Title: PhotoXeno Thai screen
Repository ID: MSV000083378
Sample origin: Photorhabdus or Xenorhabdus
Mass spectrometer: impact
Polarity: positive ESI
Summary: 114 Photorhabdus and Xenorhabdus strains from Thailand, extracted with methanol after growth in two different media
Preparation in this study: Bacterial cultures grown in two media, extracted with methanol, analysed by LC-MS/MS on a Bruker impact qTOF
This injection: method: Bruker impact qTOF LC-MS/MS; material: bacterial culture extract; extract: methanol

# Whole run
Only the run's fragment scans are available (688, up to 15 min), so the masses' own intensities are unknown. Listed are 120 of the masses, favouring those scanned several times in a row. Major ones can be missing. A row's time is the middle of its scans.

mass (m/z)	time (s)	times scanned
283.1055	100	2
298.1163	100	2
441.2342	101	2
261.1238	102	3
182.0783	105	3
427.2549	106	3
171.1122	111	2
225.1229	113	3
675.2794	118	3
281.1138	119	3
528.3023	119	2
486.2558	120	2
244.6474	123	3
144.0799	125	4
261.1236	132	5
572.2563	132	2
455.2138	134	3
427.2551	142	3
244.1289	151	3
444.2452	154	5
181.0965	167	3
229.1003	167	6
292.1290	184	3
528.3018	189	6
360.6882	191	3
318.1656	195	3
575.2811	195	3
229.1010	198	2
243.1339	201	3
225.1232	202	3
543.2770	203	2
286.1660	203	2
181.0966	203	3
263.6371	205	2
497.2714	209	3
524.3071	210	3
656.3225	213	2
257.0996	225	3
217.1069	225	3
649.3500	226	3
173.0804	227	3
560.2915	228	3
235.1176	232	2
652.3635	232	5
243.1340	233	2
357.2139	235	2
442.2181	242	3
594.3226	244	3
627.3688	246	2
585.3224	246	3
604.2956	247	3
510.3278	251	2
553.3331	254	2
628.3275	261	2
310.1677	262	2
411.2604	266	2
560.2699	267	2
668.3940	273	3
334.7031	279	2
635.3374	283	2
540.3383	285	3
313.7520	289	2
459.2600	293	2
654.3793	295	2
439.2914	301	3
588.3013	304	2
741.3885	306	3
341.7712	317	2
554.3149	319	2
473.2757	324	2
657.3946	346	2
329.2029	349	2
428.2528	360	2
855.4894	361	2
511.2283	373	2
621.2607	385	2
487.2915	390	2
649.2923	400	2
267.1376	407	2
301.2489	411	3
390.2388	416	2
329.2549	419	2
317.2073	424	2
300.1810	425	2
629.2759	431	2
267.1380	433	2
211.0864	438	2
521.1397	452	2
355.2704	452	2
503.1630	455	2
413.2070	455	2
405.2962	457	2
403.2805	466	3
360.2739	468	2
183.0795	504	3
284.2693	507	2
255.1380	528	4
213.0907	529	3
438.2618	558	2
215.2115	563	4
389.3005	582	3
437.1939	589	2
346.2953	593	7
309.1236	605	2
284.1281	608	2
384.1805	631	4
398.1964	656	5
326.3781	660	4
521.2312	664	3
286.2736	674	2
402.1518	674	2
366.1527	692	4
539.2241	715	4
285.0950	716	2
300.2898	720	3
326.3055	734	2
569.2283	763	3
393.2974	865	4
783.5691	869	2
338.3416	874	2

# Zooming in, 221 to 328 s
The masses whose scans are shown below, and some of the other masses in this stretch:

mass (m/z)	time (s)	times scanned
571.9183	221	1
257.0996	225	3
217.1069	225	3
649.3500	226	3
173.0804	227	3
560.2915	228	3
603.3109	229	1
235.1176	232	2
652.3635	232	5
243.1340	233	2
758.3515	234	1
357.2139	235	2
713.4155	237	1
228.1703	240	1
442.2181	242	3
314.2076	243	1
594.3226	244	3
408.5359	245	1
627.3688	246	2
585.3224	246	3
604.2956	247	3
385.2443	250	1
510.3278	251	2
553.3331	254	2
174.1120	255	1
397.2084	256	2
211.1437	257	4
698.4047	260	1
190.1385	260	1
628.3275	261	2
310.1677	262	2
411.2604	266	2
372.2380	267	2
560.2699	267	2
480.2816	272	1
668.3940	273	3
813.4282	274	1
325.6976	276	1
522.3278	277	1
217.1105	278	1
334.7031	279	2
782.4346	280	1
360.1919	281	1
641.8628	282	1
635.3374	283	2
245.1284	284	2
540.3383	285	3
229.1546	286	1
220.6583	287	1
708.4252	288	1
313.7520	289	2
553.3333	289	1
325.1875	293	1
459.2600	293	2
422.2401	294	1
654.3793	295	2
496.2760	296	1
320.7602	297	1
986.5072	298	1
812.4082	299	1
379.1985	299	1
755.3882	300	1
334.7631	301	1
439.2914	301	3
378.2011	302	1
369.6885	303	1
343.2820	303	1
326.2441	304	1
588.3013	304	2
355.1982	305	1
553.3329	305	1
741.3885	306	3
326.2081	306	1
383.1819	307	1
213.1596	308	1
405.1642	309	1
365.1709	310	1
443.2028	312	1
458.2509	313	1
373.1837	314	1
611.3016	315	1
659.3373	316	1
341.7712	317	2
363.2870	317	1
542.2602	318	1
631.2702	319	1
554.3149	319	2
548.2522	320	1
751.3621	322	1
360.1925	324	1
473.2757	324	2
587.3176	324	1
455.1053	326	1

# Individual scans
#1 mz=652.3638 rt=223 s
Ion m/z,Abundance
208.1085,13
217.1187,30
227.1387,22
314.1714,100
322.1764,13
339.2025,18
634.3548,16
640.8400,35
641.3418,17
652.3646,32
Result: Neutral losses: H2O to 634.3548. Ion formula probably C30H50N7O9+. Estimated probability 0.55.

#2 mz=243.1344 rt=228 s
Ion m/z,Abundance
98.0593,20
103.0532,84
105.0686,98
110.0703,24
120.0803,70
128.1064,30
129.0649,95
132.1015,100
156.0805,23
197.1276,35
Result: Neutral losses: CH2O2 to 197.1276. C11H19N2O4+; most likely C11H18N2O4 as [M+H]+. No structure assigned. Estimated probability 0.83.
Structure candidates for C11H18N2O4 [M+H]+, most likely first:
Pyroglutamylleucine, CC(C)CC(NC(=O)C1CCC(=O)N1)C(=O)O: 0.10
CC(C)CC1NC(=O)C(CCC(=O)O)NC1=O: 0.05
other: 0.85

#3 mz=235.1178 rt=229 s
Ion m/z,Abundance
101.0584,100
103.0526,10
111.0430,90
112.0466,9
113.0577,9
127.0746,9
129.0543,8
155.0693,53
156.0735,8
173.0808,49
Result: Ion formula probably C9H16N4NaO2+. This ion alone may not settle the call. Estimated probability 0.56.

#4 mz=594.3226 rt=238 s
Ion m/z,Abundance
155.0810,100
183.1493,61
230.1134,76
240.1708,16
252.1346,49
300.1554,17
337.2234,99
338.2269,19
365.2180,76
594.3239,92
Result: Tentatively CCC(C)C(NC(=O)C1CCCN1C(=O)CNC(=O)C1CCCN1)C(=O)N1CCCC1C(=O)NC(CC(N)=O)C(=O)O or a related isomer (C27H43N7O8, [M+H]+). Estimated probability 0.67.

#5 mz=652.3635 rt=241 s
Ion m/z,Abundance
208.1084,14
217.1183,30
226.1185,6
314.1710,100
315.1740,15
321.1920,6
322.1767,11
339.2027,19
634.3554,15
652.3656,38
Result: C30H50N7O9+; most likely C30H49N7O9 as [M+H]+. No structure assigned. Estimated probability 0.96. Likely class: Polypeptides.
Structure candidates for C30H49N7O9 [M+H]+, most likely first:
CC(C)CC(NC(=O)C1CCCN1C(=O)C(N)CCC(N)=O)C(=O)N1CCCC1C(=O)N1CCCC1C(=O)NC(C(=O)O)C(C)O (in silico): 0.16
other: 0.84

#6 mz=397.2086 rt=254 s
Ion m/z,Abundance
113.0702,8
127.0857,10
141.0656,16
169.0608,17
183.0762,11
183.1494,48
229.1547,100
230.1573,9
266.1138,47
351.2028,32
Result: C18H29N4O6+; most likely C18H28N4O6 as [M+H]+. No structure assigned. Estimated probability 0.94. Likely class: Polypeptides.
Structure candidates for C18H28N4O6 [M+H]+, most likely first:
CCC(C)C(NC(=O)C1CCCN1C(=O)CNC(=O)C1CCC(=O)N1)C(=O)O (in silico): 0.18
CC(C)CC(NC(=O)C1CCCN1C(=O)CNC(=O)C1CCC(=O)N1)C(=O)O (in silico): 0.05
other: 0.77

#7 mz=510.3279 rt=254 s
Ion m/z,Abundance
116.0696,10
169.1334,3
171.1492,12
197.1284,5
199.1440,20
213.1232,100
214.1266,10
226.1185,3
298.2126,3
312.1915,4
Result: Likely CC(C)C(N)C(=O)NC(C(=O)NC(C(=O)N1CCCC1C(=O)N1CCCC1C(=O)O)C(C)C)C(C)C or a close isomer (C25H43N5O6, [M+H]+). Estimated probability 0.78. Likely class: Polypeptides.

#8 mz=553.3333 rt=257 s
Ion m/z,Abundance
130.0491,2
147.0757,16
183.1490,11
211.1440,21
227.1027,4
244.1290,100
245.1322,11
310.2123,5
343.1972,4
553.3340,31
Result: Tentatively CC(C)CC(N)C(=O)N1CCCC1C(=O)NC(C(=O)N1CCCC1C(=O)NC(CCC(N)=O)C(=O)O)C(C)C or a related isomer (C26H44N6O7, [M+H]+). Estimated probability 0.54.

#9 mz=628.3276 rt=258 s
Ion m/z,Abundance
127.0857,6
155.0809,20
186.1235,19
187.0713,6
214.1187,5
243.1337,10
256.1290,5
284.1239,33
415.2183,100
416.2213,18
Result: C27H46N7O10+; most likely C27H45N7O10 as [M+H]+. No structure assigned. Estimated probability 0.99.
Structure candidates for C27H45N7O10 [M+H]+, most likely first:
CCC(C)C(NC(=O)C(CCC(=O)O)NC(=O)CNC(=O)C1CCCN1C(=O)C(NC(=O)C(N)CC(N)=O)C(C)C)C(=O)O (in silico): 0.08
CC(C)CC(NC(=O)C(CCC(=O)O)NC(=O)CNC(=O)C1CCCN1C(=O)C(NC(=O)C(N)CC(N)=O)C(C)C)C(=O)O (in silico): 0.03
other: 0.89

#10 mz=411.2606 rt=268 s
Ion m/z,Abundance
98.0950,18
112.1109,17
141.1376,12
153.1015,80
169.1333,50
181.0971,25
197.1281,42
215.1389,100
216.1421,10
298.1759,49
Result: C20H35N4O5+; most likely C20H34N4O5 as [M+H]+. No structure assigned. Estimated probability 0.87.

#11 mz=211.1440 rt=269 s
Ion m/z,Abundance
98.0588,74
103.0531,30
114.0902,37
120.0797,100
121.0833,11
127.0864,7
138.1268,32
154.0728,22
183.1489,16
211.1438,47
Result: Cyclo(proline-leucine), CC(C)CC1NC(=O)C2CCCN2C1=O or a close isomer (C11H18N2O2, [M+H]+). Estimated probability 0.98.
Structure candidates for C11H18N2O2 [M+H]+, most likely first:
Cyclo(proline-leucine), CC(C)CC1NC(=O)C2CCCN2C1=O: 0.14
other: 0.86

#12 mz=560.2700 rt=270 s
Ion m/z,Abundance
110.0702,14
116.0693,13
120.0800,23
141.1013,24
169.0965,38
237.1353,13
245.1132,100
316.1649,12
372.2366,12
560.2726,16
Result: Ion formula probably C27H38N5O8+. Estimated probability 0.58.
Structure candidates for C27H37N5O8 [M+H]+, most likely first:
CC(N)C(=O)N1CCCC1C(=O)NC(Cc1ccccc1)C(=O)N1CCCC1C(=O)NC(CCC(=O)O)C(=O)O: 0.38
CC1NC(=O)C(C)OC(=O)C(C(C)O)NC(=O)C2CCCN2C(=O)C(C)NC(=O)C(Cc2ccccc2)NC1=O (in silico): 0.03
other: 0.59

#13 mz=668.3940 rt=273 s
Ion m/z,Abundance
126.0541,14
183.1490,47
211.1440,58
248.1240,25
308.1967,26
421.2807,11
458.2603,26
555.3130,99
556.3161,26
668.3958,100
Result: Tentatively CCC(C)C(N)C(=O)N1CCCC1C(=O)N1CCCC1C(=O)NC(CC(C)C)C(=O)NC(C(=O)NC(CCC(N)=O)C(=O)O)C(C)O or a related isomer (C31H53N7O9, [M+H]+). Estimated probability 0.52. Likely class: Polypeptides.
Structure candidates for C31H53N7O9 [M+H]+, most likely first:
CCC(C)C(N)C(=O)N1CCCC1C(=O)N1CCCC1C(=O)NC(CC(C)C)C(=O)NC(C(=O)NC(CCC(N)=O)C(=O)O)C(C)O: 0.37
CCC(C)C(N)C(=O)N1CCCC1C(=O)N1CCCC1C(=O)NC(C(=O)NC(C(=O)NC(CCC(N)=O)C(=O)O)C(C)O)C(C)CC (in silico): 0.03
other: 0.60

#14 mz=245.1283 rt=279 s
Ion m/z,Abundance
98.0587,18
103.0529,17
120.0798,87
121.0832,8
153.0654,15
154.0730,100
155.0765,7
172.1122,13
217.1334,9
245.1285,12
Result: Ion formula C14H17N2O2+; adduct and structure open. Estimated probability 1.00. Likely class: Carboxylic acids and derivatives.

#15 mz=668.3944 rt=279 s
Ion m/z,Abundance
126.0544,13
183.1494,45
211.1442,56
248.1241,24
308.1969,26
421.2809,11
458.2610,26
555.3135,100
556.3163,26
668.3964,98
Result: Tentatively CCC(C)C(N)C(=O)N1CCCC1C(=O)N1CCCC1C(=O)NC(CC(C)C)C(=O)NC(C(=O)NC(CCC(N)=O)C(=O)O)C(C)O or a related isomer (C31H53N7O9, [M+H]+). Estimated probability 0.52. Likely class: Polypeptides.
Structure candidates for C31H53N7O9 [M+H]+, most likely first:
CCC(C)C(N)C(=O)N1CCCC1C(=O)N1CCCC1C(=O)NC(CC(C)C)C(=O)NC(C(=O)NC(CCC(N)=O)C(=O)O)C(C)O: 0.37
CCC(C)C(N)C(=O)N1CCCC1C(=O)N1CCCC1C(=O)NC(C(=O)NC(C(=O)NC(CCC(N)=O)C(=O)O)C(C)O)C(C)CC (in silico): 0.03
other: 0.60

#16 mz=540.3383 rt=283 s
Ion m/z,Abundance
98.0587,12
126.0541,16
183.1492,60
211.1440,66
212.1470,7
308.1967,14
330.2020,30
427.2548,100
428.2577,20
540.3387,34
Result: C26H46N5O7+; most likely C26H45N5O7 as [M+H]+. No structure assigned. Estimated probability 0.98. Likely class: Polypeptides.
Structure candidates for C26H45N5O7 [M+H]+, most likely first:
CCC(C)C(N)C(=O)N1CCCC1C(=O)N1CCCC1C(=O)NC(CC(C)C)C(=O)NC(C(=O)O)C(C)O: 0.46
CCC(C)C(N)C(=O)N1CCCC1C(=O)N1CCCC1C(=O)NC(C(=O)NC(C(=O)O)C(C)O)C(C)CC (in silico): 0.04
CC(C)CC(N)C(=O)N1CCCC1C(=O)N1CCCC1C(=O)NC(CC(C)C)C(=O)NC(C(=O)O)C(C)O (in silico): 0.03
other: 0.47

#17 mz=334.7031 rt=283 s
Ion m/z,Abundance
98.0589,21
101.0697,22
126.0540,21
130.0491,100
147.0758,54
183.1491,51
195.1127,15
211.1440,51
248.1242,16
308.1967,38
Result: Fragments with one fitting formula: 101.0697 C4H9N2O+. No confident formula. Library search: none.

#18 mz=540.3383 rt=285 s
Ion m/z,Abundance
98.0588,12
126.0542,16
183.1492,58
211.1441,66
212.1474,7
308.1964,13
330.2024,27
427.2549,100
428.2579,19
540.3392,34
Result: C26H46N5O7+; most likely C26H45N5O7 as [M+H]+. No structure assigned. Estimated probability 0.98. Likely class: Polypeptides.
Structure candidates for C26H45N5O7 [M+H]+, most likely first:
CCC(C)C(N)C(=O)N1CCCC1C(=O)N1CCCC1C(=O)NC(CC(C)C)C(=O)NC(C(=O)O)C(C)O: 0.46
CCC(C)C(N)C(=O)N1CCCC1C(=O)N1CCCC1C(=O)NC(C(=O)NC(C(=O)O)C(C)O)C(C)CC (in silico): 0.04
CC(C)CC(N)C(=O)N1CCCC1C(=O)N1CCCC1C(=O)NC(CC(C)C)C(=O)NC(C(=O)O)C(C)O (in silico): 0.03
other: 0.47

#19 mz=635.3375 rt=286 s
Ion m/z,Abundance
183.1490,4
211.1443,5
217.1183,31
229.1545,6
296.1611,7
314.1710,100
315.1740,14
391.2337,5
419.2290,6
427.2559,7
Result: C30H47N6O9+; most likely C30H46N6O9 as [M+H]+. No structure assigned. Estimated probability 0.92. Likely class: Polypeptides.
Structure candidates for C30H46N6O9 [M+H]+, most likely first:
CC(C)CC(NC(=O)C1CCCN1C(=O)C1CCC(=O)N1)C(=O)N1CCCC1C(=O)N1CCCC1C(=O)NC(C(=O)O)C(C)O (in silico): 0.13
CCC(C)C(NC(=O)C1CCCN1C(=O)C1CCC(=O)N1)C(=O)N1CCCC1C(=O)N1CCCC1C(=O)NC(C(=O)O)C(C)O (in silico): 0.03
other: 0.84

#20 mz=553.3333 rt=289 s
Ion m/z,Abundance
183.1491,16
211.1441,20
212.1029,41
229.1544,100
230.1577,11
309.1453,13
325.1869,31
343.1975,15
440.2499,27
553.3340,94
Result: C26H45N6O7+; most likely C26H44N6O7 as [M+H]+. No structure assigned. Estimated probability 1.00.

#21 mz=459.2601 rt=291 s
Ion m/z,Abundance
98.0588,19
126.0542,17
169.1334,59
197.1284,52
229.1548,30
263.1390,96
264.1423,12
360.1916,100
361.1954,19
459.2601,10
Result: C24H35N4O5+; most likely C24H34N4O5 as [M+H]+. No structure assigned. Estimated probability 0.89. Likely class: Polypeptides. This scan alone may not settle the call.
Structure candidates for C24H34N4O5 [M+H]+, most likely first:
CC(C)C(N)C(=O)N1CCCC1C(=O)N1CCCC1C(=O)NC(Cc1ccccc1)C(=O)O (in silico): 0.19
other: 0.81

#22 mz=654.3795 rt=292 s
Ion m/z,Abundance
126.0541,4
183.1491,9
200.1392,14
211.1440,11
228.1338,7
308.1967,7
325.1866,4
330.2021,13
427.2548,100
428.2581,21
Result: Tentatively CCC(C)C(NC(=O)C(N)CC(N)=O)C(=O)N1CCCC1C(=O)N1CCCC1C(=O)NC(CC(C)C)C(=O)NC(C(=O)O)C(C)O or a related isomer (C30H51N7O9, [M+H]+). Estimated probability 0.52. Likely class: Polypeptides.
Structure candidates for C30H51N7O9 [M+H]+, most likely first:
CCC(C)C(NC(=O)C(N)CC(N)=O)C(=O)N1CCCC1C(=O)N1CCCC1C(=O)NC(CC(C)C)C(=O)NC(C(=O)O)C(C)O: 0.37
CC(C)CC(NC(=O)C1CCCN1C(=O)C1CCCN1C(=O)C(CC(C)C)NC(=O)C(N)CC(N)=O)C(=O)NC(C(=O)O)C(C)O: 0.06
other: 0.57

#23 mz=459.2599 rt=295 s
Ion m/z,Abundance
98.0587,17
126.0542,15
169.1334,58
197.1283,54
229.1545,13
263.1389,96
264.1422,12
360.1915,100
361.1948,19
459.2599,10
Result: C24H35N4O5+; most likely C24H34N4O5 as [M+H]+. No structure assigned. Estimated probability 0.88. Likely class: Polypeptides. This scan alone may not settle the call.
Structure candidates for C24H34N4O5 [M+H]+, most likely first:
CC(C)C(N)C(=O)N1CCCC1C(=O)N1CCCC1C(=O)NC(Cc1ccccc1)C(=O)O (in silico): 0.17
other: 0.83

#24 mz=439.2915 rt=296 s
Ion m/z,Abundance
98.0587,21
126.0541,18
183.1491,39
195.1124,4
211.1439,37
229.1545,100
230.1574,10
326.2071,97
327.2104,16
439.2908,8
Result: C22H39N4O5+; most likely C22H38N4O5 as [M+H]+. No structure assigned. Estimated probability 0.99. Likely class: Polypeptides.
Structure candidates for C22H38N4O5 [M+H]+, most likely first:
CC(C)CC(N)C(=O)N1CCCC1C(=O)N1CCCC1C(=O)NC(CC(C)C)C(=O)O: 0.09
CCC(C)C(N)C(=O)N1CCCC1C(=O)N1CCCC1C(=O)NC(CC(C)C)C(=O)O (in silico): 0.07
CCC(C)C(NC(=O)C1CCCN1C(=O)C1CCCN1C(=O)C(N)CC(C)C)C(=O)O (in silico): 0.04
CCC(C)C(N)C(=O)N1CCCC1C(=O)N1CCCC1C(=O)NC(C(=O)O)C(C)CC (in silico): 0.04
other: 0.76

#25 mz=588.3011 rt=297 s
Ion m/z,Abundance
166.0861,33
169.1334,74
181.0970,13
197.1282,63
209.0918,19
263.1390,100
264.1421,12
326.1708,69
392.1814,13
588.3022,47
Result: Likely CC(C)C(NC(=O)C1CCCN1)C(=O)NC(CCC(=O)O)C(=O)N1CCCC1C(=O)NC(Cc1ccccc1)C(=O)O or a close isomer (C29H41N5O8, [M+H]+). Estimated probability 0.79. Likely class: Polypeptides.

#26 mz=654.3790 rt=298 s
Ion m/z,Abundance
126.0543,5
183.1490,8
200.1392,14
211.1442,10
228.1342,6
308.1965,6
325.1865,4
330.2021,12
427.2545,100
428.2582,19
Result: Tentatively CCC(C)C(NC(=O)C(N)CC(N)=O)C(=O)N1CCCC1C(=O)N1CCCC1C(=O)NC(CC(C)C)C(=O)NC(C(=O)O)C(C)O or a related isomer (C30H51N7O9, [M+H]+). Estimated probability 0.52. Likely class: Polypeptides.
Structure candidates for C30H51N7O9 [M+H]+, most likely first:
CCC(C)C(NC(=O)C(N)CC(N)=O)C(=O)N1CCCC1C(=O)N1CCCC1C(=O)NC(CC(C)C)C(=O)NC(C(=O)O)C(C)O: 0.37
CC(C)CC(NC(=O)C1CCCN1C(=O)C1CCCN1C(=O)C(CC(C)C)NC(=O)C(N)CC(N)=O)C(=O)NC(C(=O)O)C(C)O: 0.06
other: 0.57

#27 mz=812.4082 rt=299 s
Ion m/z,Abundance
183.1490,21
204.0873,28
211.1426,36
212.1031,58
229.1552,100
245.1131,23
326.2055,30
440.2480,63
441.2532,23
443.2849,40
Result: No confident formula. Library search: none.

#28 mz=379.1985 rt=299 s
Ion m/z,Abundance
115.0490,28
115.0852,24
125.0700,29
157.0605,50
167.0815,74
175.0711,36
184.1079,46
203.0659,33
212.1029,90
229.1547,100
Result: Fragments with one fitting formula: 115.0852 C5H11N2O+. No confident formula. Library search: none.

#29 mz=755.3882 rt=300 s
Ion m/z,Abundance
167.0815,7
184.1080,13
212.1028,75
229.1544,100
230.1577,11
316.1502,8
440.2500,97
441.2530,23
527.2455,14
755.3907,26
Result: C33H55N8O12+; most likely C33H54N8O12 as [M+H]+. No structure assigned. Estimated probability 0.86.

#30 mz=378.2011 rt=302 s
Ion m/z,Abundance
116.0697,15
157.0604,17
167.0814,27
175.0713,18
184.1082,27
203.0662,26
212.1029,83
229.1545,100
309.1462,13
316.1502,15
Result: Probably not a sample metabolite as such: magnesium adduct ion, MgC18H30N2O5+. Estimated probability 0.60.

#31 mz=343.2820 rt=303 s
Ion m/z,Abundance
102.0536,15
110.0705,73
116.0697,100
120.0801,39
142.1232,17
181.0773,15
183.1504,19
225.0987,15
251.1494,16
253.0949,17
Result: Ion formula probably C16H35N6O2+. This scan alone may not settle the call. Estimated probability 0.56.

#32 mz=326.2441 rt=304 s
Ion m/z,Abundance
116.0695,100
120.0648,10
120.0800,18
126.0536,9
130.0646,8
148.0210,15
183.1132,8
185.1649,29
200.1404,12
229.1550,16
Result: Fragments with one fitting formula: 116.0695 C5H10NO2+. Candidate ion formulas, none certain: C15H37NO4P+ 0.13. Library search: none.

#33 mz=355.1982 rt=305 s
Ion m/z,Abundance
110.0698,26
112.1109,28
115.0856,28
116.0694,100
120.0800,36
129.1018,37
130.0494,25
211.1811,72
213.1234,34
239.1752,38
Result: Ion formula probably C21H27N2O3+. This scan alone may not settle the call. Estimated probability 0.72.

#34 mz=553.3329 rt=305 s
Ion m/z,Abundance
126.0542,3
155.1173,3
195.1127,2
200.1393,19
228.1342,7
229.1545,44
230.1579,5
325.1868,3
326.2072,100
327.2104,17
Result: Tentatively CCC(C)C(NC(=O)C(N)CC(N)=O)C(=O)N1CCCC1C(=O)N1CCCC1C(=O)NC(CC(C)C)C(=O)O or a related isomer (C26H44N6O7, [M+H]+). Estimated probability 0.52. Likely class: Polypeptides. This scan alone may not settle the call.

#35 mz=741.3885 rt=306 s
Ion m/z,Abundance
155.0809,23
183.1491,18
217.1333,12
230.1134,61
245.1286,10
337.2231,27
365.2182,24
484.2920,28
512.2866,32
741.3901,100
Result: C36H53N8O9+; most likely C36H52N8O9 as [M+H]+. No structure assigned. Estimated probability 0.99.
Structure candidates for C36H52N8O9 [M+H]+, most likely first:
CCC(C)C(NC(=O)C1CCCN1C(=O)CNC(=O)C1CCCN1C(=O)C(N)Cc1ccccc1)C(=O)N1CCCC1C(=O)NC(CC(N)=O)C(=O)O: 0.48
other: 0.52

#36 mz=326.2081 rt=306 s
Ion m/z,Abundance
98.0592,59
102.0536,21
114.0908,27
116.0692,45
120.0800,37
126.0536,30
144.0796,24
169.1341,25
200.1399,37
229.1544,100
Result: Ion formula probably C16H28N3O4+. This scan alone may not settle the call. Estimated probability 0.63.

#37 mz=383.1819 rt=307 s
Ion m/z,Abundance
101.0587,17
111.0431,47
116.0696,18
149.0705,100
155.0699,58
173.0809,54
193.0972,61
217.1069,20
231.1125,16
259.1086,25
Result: C18H27N2O7+; most likely C18H26N2O7 as [M+H]+. No structure assigned. Estimated probability 0.94. Likely class: Benzene and substituted derivatives.

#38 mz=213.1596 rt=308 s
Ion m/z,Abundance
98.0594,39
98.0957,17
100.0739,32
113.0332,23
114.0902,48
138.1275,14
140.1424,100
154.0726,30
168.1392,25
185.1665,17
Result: Neutral losses: CO to 185.1665, CH3NO to 168.1392, C2H5NO2 to 138.1275. Ion formula probably C11H21N2O2+. Estimated probability 0.51.

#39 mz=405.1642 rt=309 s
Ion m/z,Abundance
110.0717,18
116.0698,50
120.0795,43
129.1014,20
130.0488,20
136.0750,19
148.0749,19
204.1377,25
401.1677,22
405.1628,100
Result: Comes out with scan 37, and together they fit one molecule, C18H26N2O7, as [M+H]+ there and [M+Na]+ here. That would make the ion C18H26N2NaO7+.

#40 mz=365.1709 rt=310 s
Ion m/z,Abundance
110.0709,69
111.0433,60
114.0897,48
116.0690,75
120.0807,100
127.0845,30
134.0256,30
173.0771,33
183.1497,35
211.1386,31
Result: Fragments with one fitting formula: 116.0690 C5H10NO2+. No confident formula. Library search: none.

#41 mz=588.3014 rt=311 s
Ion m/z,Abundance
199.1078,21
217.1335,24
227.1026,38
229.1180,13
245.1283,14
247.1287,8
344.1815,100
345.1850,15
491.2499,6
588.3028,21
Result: C29H42N5O8+; most likely C29H41N5O8 as [M+H]+. No structure assigned. Estimated probability 0.99. Likely class: Polypeptides.
Structure candidates for C29H41N5O8 [M+H]+, most likely first:
CC(C)C(NC(=O)C(CCC(=O)O)NC(=O)C1CCCN1C(=O)C(Cc1ccccc1)NC(=O)C1CCCN1)C(=O)O (in silico): 0.18
CC(C)C(NC(=O)C(CCC(=O)O)NC(=O)C1CCCN1C(=O)C1CCCN1C(=O)C(N)Cc1ccccc1)C(=O)O (in silico): 0.03
other: 0.79

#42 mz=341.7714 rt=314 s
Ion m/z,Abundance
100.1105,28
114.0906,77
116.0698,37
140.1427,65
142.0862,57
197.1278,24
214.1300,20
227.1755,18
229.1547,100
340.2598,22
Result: Fragments with one fitting formula: 140.1427 C9H18N+, 116.0698 C5H10NO2+, 100.1105 C6H14N+. No confident formula. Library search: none.

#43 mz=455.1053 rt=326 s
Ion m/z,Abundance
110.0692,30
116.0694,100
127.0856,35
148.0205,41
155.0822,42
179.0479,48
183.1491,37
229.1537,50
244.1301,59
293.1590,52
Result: Fragments with one fitting formula: 116.0694 C5H10NO2+. Candidate ion formulas, none certain: C14H23N4O11S+ 0.09. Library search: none.

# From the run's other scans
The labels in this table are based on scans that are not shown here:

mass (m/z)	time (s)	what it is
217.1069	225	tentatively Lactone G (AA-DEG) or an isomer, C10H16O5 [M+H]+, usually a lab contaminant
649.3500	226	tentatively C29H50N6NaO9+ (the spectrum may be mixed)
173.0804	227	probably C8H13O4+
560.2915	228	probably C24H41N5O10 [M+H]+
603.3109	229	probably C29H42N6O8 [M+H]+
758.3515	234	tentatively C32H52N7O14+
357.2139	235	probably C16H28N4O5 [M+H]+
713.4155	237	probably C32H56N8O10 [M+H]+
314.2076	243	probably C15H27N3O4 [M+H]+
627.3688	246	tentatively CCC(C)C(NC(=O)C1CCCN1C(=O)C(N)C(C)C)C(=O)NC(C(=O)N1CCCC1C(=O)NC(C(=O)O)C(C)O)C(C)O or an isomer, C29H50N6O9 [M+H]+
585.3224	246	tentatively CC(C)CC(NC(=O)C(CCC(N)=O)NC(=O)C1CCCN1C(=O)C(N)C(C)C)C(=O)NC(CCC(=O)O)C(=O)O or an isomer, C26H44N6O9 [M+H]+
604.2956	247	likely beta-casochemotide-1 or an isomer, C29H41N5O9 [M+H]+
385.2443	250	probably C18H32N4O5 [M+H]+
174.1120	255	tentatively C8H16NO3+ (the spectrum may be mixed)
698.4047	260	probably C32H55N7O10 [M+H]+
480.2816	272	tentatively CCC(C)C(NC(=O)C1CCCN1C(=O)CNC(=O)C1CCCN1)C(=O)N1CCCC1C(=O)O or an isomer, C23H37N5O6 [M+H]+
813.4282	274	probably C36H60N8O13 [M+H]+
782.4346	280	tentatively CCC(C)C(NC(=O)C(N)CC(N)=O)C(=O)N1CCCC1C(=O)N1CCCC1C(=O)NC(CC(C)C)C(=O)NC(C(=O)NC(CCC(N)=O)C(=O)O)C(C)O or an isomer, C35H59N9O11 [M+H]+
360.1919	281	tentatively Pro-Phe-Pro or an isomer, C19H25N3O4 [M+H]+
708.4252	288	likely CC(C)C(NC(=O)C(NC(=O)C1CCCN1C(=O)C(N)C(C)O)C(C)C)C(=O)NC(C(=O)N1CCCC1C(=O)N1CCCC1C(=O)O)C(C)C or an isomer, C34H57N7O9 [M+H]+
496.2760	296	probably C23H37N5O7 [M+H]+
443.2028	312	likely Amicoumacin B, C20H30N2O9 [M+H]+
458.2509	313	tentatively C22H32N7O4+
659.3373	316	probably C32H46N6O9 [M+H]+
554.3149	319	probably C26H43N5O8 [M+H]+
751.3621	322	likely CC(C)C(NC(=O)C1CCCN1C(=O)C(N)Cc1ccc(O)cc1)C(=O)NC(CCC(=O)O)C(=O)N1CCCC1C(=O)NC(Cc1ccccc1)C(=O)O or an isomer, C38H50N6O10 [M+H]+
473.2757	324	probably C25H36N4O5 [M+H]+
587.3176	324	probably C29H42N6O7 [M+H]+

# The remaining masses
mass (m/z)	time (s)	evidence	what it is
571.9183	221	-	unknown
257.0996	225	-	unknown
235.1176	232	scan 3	tentatively C9H16N4NaO2+
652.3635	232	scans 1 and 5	probably C30H49N7O9 [M+H]+
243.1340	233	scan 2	probably C11H18N2O4 [M+H]+
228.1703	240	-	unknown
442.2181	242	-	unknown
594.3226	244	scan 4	tentatively CCC(C)C(NC(=O)C1CCCN1C(=O)CNC(=O)C1CCCN1)C(=O)N1CCCC1C(=O)NC(CC(N)=O)C(=O)O or an isomer, C27H43N7O8 [M+H]+
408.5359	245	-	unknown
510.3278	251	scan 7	likely CC(C)C(N)C(=O)NC(C(=O)NC(C(=O)N1CCCC1C(=O)N1CCCC1C(=O)O)C(C)C)C(C)C or an isomer, C25H43N5O6 [M+H]+
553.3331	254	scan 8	tentatively CC(C)CC(N)C(=O)N1CCCC1C(=O)NC(C(=O)N1CCCC1C(=O)NC(CCC(N)=O)C(=O)O)C(C)C or an isomer, C26H44N6O7 [M+H]+
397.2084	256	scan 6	probably C18H28N4O6 [M+H]+
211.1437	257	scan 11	Cyclo(proline-leucine) or an isomer, C11H18N2O2 [M+H]+
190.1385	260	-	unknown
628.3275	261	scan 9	probably C27H45N7O10 [M+H]+
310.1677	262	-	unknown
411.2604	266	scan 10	probably C20H34N4O5 [M+H]+
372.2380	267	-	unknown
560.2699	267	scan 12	tentatively C27H38N5O8+
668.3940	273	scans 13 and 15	tentatively CCC(C)C(N)C(=O)N1CCCC1C(=O)N1CCCC1C(=O)NC(CC(C)C)C(=O)NC(C(=O)NC(CCC(N)=O)C(=O)O)C(C)O or an isomer, C31H53N7O9 [M+H]+
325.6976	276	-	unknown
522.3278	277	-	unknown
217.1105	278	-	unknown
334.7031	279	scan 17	unknown
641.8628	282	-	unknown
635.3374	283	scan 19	probably C30H46N6O9 [M+H]+
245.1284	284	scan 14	C14H17N2O2+
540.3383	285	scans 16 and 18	probably C26H45N5O7 [M+H]+
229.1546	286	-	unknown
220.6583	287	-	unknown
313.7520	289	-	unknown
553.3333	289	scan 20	probably C26H44N6O7 [M+H]+
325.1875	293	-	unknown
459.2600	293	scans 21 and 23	probably C24H34N4O5 [M+H]+
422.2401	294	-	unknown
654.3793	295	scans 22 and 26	tentatively CCC(C)C(NC(=O)C(N)CC(N)=O)C(=O)N1CCCC1C(=O)N1CCCC1C(=O)NC(CC(C)C)C(=O)NC(C(=O)O)C(C)O or an isomer, C30H51N7O9 [M+H]+
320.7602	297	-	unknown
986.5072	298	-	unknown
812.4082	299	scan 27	unknown
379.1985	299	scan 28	unknown
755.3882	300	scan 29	probably C33H54N8O12 [M+H]+
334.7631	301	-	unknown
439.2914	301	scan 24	probably C22H38N4O5 [M+H]+
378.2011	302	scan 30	probably a magnesium adduct ion
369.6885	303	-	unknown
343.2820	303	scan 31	tentatively C16H35N6O2+
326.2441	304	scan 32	unknown
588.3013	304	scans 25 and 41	likely CC(C)C(NC(=O)C1CCCN1)C(=O)NC(CCC(=O)O)C(=O)N1CCCC1C(=O)NC(Cc1ccccc1)C(=O)O or an isomer, C29H41N5O8 [M+H]+
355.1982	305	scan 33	tentatively C21H27N2O3+
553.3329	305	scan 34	tentatively CCC(C)C(NC(=O)C(N)CC(N)=O)C(=O)N1CCCC1C(=O)N1CCCC1C(=O)NC(CC(C)C)C(=O)O or an isomer, C26H44N6O7 [M+H]+
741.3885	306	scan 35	probably C36H52N8O9 [M+H]+
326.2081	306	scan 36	tentatively C16H28N3O4+
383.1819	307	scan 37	probably C18H26N2O7 [M+H]+
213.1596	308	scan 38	tentatively C11H21N2O2+
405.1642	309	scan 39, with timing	probably [M+Na]+ of the molecule that gives 383.1819 (C18H26N2O7)
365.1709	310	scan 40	unknown
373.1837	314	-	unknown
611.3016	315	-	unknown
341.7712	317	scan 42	unknown
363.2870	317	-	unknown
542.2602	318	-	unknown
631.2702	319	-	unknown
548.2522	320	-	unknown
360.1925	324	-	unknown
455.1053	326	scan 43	unknown

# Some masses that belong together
- At 307 s, 2 masses probably come from one molecule, C18H26N2O7: 383.1819 [M+H]+ and 405.1642 [M+Na]+.